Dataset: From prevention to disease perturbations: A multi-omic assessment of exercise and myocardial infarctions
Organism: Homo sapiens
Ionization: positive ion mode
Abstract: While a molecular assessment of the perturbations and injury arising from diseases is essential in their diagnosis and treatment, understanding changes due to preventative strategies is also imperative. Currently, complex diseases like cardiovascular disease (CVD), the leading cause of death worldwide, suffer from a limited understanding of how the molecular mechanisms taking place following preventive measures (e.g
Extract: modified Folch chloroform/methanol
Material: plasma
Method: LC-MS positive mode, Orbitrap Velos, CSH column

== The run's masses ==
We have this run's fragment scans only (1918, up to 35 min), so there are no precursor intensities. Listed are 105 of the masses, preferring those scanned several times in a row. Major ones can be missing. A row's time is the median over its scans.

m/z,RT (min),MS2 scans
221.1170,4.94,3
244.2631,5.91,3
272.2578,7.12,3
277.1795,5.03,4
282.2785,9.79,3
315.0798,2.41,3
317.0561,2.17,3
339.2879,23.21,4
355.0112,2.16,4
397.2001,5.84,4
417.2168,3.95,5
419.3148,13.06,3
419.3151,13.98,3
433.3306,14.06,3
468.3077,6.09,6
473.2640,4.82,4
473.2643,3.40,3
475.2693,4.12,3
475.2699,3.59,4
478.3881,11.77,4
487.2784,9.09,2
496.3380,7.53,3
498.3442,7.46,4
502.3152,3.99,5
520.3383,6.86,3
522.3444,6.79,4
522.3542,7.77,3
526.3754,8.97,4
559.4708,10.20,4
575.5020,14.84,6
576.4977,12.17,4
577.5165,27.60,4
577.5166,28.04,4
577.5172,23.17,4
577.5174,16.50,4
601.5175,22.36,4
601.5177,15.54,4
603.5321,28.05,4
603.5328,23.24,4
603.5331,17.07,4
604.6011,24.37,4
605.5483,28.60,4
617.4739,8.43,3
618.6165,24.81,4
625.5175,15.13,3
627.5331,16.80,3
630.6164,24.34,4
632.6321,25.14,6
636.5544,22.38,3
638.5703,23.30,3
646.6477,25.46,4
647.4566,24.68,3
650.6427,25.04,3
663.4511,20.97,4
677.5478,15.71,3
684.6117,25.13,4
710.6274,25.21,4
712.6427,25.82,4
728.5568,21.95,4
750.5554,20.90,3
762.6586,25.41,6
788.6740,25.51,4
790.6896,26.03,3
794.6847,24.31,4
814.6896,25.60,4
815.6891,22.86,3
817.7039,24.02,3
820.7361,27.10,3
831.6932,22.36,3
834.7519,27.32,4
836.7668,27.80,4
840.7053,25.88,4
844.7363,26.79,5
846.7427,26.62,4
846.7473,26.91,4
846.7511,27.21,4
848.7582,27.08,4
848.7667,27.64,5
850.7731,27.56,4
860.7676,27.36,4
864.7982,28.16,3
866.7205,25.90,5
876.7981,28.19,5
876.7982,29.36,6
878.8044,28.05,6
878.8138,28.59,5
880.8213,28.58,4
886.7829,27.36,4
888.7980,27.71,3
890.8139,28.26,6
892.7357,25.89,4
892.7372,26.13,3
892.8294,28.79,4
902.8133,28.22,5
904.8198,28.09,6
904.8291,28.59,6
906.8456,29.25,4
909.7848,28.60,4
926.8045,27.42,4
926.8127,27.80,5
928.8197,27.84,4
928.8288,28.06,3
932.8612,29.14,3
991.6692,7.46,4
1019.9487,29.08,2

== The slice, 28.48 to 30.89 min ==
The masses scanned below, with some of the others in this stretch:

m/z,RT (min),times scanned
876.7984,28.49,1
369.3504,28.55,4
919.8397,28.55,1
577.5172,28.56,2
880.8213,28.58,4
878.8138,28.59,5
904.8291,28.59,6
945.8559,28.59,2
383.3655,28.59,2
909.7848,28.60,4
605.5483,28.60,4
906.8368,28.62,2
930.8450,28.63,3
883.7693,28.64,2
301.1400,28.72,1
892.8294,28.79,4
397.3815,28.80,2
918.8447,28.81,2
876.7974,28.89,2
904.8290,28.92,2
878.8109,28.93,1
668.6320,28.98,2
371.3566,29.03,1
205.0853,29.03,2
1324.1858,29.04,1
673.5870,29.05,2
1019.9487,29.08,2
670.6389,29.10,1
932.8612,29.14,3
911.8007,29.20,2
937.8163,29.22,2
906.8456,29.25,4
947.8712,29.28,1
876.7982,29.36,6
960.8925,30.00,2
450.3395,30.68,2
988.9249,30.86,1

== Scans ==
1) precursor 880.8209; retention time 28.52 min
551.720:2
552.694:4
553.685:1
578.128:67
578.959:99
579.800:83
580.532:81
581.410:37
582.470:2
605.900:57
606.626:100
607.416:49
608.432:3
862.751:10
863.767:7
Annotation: Tentative composition C55H108NO6+. What was isolated is the M+2 isotope of that ion.

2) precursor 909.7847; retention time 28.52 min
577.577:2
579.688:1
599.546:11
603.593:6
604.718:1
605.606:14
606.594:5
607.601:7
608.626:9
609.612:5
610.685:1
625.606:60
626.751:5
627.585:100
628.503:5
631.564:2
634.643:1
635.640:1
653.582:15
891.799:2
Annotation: Ion formula C57H106NaO6+; adduct and structure open. This scan alone may not settle the call.

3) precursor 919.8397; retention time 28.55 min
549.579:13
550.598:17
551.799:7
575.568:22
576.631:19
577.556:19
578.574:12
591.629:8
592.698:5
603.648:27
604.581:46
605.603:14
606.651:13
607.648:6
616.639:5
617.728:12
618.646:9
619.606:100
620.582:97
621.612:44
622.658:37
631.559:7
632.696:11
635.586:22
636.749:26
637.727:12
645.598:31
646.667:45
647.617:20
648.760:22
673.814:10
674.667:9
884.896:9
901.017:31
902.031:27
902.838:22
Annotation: Tentative composition C57H111N2O6+. This ion alone may not settle the call.

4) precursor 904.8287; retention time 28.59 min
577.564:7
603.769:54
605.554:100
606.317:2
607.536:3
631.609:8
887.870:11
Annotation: Tentative composition C57H110NO6+.

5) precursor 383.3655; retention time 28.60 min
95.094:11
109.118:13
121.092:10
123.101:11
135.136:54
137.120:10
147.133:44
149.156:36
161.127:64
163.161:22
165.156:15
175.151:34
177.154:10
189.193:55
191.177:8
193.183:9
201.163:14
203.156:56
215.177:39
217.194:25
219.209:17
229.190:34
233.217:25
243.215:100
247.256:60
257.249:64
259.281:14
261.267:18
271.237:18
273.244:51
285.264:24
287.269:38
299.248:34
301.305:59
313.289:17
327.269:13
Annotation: Ion formula C28H47+; adduct and structure open. This scan alone may not settle the call. Some main peaks are unassigned, so the spectrum may be mixed.

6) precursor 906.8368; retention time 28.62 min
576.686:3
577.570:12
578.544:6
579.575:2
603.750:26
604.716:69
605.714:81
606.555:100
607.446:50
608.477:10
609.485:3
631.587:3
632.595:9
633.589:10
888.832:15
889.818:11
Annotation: Tentative composition C57H110NO6+. What was isolated is the M+2 isotope of that ion.

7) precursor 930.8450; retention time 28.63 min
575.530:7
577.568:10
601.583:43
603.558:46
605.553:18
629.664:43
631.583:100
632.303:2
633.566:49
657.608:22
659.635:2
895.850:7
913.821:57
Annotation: Tentative composition C59H112NO6+.

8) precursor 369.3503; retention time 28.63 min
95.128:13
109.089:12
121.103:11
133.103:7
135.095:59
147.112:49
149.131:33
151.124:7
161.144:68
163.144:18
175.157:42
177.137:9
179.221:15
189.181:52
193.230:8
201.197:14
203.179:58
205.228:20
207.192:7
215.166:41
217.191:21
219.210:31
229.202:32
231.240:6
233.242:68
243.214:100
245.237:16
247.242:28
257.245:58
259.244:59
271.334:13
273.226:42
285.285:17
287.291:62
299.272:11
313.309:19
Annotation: Tentative composition C27H45+. This scan alone may not settle the call. Some main peaks are unassigned, so the spectrum may be mixed.

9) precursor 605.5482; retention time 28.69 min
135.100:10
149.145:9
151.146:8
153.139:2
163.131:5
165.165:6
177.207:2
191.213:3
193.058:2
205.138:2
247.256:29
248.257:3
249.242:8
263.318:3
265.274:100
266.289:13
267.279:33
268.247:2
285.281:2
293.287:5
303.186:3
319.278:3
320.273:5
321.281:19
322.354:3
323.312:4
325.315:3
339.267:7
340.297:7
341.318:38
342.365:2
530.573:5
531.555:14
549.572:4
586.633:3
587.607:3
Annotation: Ion formula C39H73O4+; adduct and structure open. This scan alone may not settle the call.

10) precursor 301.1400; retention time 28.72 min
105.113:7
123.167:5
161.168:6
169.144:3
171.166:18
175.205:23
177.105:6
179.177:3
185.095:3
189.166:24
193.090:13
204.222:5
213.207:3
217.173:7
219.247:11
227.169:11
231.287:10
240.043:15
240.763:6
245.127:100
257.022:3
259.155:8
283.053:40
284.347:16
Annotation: Tentative composition C16H22NaO4+. This scan alone may not settle the call.

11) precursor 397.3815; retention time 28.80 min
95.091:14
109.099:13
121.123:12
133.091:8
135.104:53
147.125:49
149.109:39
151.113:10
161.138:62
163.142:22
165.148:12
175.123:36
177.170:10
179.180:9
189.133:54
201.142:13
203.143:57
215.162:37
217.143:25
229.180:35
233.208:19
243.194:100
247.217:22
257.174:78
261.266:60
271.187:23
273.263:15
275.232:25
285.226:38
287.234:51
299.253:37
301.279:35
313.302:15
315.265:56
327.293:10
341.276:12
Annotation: Tentative composition C29H49+. This scan alone may not settle the call. Some main peaks are unassigned, so the spectrum may be mixed.

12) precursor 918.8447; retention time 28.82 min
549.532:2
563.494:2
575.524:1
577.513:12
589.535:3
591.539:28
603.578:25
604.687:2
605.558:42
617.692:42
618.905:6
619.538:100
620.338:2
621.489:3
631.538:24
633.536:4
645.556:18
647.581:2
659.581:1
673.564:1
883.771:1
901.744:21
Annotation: Ion formula C58H112NO6+; adduct and structure open. Some main peaks are unassigned, so the spectrum may be mixed.

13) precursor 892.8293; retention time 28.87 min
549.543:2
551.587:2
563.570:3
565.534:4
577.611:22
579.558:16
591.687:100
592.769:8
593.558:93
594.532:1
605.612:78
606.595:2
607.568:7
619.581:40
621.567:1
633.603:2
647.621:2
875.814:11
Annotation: Tentative composition C56H110NO6+.

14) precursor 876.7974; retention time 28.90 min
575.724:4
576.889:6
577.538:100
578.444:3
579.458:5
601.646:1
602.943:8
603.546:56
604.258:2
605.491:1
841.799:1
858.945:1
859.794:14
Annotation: Ion formula C55H106NO6+; adduct and structure open. This scan alone may not settle the call.

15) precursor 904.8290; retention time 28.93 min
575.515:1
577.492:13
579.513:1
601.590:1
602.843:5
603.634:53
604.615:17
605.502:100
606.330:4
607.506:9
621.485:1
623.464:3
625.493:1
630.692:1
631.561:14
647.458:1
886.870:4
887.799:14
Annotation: Ion formula C57H110NO6+; adduct and structure open. This scan alone may not settle the call. (p = 0.97).
Annotated peaks: 605.502 = C37H67NO5+•

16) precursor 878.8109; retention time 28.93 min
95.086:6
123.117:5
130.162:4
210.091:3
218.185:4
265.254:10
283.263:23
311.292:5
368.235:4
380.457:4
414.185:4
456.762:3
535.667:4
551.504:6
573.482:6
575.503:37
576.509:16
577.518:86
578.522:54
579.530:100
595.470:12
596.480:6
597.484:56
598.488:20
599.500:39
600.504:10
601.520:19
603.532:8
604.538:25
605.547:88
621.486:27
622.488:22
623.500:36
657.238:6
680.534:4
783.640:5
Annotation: Level 3: TG 52:1 | C55H104O6 | [M+NH4]+. Only the total of carbons and double bonds is known.
Annotated peaks: 95.086 = C7H11+; 123.117 = C9H15+; 283.263 = C18H35O2+; 551.504 = C35H67O4+; 577.518 = C37H69O4+

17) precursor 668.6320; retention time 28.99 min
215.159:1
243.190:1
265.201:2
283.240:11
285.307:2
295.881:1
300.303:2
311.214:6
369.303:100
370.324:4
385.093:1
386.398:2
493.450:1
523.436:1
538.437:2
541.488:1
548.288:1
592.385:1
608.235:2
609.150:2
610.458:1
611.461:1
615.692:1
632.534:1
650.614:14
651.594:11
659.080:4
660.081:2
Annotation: Tentative composition C45H82NO2+. (p = 0.84).
Annotated peaks: 369.303 = C25H39NO+•

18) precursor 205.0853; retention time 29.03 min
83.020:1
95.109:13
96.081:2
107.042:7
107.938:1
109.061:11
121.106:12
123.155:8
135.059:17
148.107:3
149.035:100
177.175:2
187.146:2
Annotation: Tentative composition C12H13O3+. This scan alone may not settle the call. Some main peaks are unassigned, so the spectrum may be mixed.

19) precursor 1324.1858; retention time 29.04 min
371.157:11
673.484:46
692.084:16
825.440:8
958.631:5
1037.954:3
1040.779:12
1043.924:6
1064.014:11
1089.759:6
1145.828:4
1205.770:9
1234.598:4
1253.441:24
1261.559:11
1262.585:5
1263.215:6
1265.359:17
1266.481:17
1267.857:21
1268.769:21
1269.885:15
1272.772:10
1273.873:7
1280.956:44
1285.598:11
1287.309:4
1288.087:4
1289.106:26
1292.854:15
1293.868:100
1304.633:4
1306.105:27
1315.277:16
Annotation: Ion formula C90H156NaO4+; adduct and structure open. This ion alone may not settle the call.

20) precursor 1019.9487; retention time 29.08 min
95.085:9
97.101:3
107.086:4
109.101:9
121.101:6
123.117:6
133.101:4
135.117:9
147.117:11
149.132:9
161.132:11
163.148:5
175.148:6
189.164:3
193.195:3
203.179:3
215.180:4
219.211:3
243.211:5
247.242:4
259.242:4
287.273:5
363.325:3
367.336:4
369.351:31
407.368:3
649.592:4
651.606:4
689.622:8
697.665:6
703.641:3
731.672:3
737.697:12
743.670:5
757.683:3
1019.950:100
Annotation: Likely formula C72H122O2 ([M+H]+, ion C72H123O2+). This scan alone may not settle the call. (p = 0.71).
Annotated peaks: 95.085 = C7H11+; 97.101 = C7H13+; 107.086 = C8H11+; 109.101 = C8H13+; 121.101 = C9H13+; 123.117 = C9H15+; 133.101 = C10H13+; 135.117 = C10H15+; 147.117 = C11H15+; 149.132 = C11H17+; 161.132 = C12H17+; 163.148 = C12H19+; 175.148 = C13H19+; 189.164 = C14H21+; 193.195 = C14H25+; 203.179 = C15H23+; 215.180 = C16H23+; 219.211 = C16H27+; 243.211 = C18H27+; 247.242 = C18H31+; 259.242 = C19H31+; 287.273 = C21H35+; 363.325 = C24H43O2+; 367.336 = C27H43+; 369.351 = C27H45+; 407.368 = C30H47+; 649.592 = C45H77O2+; 651.606 = C45H79O2+; 689.622 = C48H81O2+; 697.665 = C51H85+; 703.641 = C49H83O2+; 731.672 = C51H87O2+; 737.697 = C54H89+; 743.670 = C52H87O2+; 757.683 = C53H89O2+; 1019.950 = C72H123O2+ precursor
Structure candidates for C72H122O2 [M+H]+, most likely first: 25% CC(C)CCCC(C)C1CCC2C3CC=C4CC(CCCCCCCCC=CCCCCCCCC(=O)OC5CCC6(C)C(=CCC7C6CCC6(C)C(C(C)CCCC(C)C)CCC76)C5)CCC4(C)C3CCC12C; 75% none of these

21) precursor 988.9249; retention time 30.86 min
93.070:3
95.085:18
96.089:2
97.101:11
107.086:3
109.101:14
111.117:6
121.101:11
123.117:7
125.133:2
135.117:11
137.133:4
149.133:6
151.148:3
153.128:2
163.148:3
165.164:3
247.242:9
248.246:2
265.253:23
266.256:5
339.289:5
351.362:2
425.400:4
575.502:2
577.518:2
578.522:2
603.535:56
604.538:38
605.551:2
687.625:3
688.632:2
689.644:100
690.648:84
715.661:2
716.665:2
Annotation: [M+NH4]+ of TG 60:2, C63H118O6 (rule-based lipid annotation).
Annotated peaks: 95.085 = C7H11+; 97.101 = C7H13+; 109.101 = C8H13+; 111.117 = C8H15+; 121.101 = C9H13+; 123.117 = C9H15+; 135.117 = C10H15+; 149.133 = C11H17+; 247.242 = C18H31+; 265.253 = C18H33O+; 339.289 = C21H39O3+; 603.535 = C39H71O4+; 689.644 = C45H85O4+

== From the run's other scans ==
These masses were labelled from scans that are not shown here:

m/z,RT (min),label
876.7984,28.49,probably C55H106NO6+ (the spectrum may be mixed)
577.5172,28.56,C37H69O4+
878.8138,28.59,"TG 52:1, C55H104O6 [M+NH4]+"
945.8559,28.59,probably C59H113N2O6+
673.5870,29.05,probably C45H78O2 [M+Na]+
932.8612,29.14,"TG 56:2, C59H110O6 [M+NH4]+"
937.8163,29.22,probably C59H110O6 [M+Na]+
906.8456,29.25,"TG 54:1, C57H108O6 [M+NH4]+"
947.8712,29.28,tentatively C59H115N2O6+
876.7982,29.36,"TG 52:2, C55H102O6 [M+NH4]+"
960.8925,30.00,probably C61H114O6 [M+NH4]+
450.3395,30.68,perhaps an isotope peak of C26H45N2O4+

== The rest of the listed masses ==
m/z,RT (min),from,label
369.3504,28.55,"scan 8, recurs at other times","tentatively C27H45+ (the spectrum may be mixed) (perhaps background, or a peak's tail)"
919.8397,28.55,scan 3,tentatively C57H111N2O6+
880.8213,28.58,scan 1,perhaps an isotope peak of C55H108NO6+
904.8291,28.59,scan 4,tentatively C57H110NO6+
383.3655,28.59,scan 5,probably C28H47+ (the spectrum may be mixed)
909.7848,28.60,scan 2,probably C57H106NaO6+
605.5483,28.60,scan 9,probably C39H73O4+
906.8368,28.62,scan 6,perhaps an isotope peak of C57H110NO6+
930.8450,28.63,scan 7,tentatively C59H112NO6+
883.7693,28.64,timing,probably [M+Na]+ of the molecule that gives 878.8138 (TG 52:1)
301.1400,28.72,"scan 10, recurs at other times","tentatively C16H22NaO4+ (perhaps background, or a peak's tail)"
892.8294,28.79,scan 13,tentatively C56H110NO6+
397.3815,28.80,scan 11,tentatively C29H49+ (the spectrum may be mixed)
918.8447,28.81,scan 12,probably C58H112NO6+ (the spectrum may be mixed)
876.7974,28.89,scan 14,probably C55H106NO6+
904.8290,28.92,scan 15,probably C57H110NO6+
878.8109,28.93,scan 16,"TG 52:1, C55H104O6 [M+NH4]+"
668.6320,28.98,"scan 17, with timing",probably [M+NH4]+ of the molecule that gives 673.5870 (C45H78O2)
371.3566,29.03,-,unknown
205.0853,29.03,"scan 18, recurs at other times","tentatively C12H13O3+ (the spectrum may be mixed) (perhaps background, or a peak's tail)"
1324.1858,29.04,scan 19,probably C90H156NaO4+
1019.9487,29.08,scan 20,probably C72H122O2 [M+H]+
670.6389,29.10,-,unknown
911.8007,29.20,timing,probably [M+Na]+ of the molecule that gives 906.8456 (TG 54:1)
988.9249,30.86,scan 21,"TG 60:2, C63H118O6 [M+NH4]+"

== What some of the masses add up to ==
- At 28.59 min, 2 masses probably come from one molecule, TG 52:1 (C55H104O6): 878.8138 [M+NH4]+ and 883.7693 [M+Na]+.
- At 29.05 min, 2 masses probably come from one molecule, C45H78O2: 673.5870 [M+Na]+ and 668.6320 [M+NH4]+.
- At 29.25 min, 2 masses probably come from one molecule, TG 54:1 (C57H108O6): 906.8456 [M+NH4]+ and 911.8007 [M+Na]+.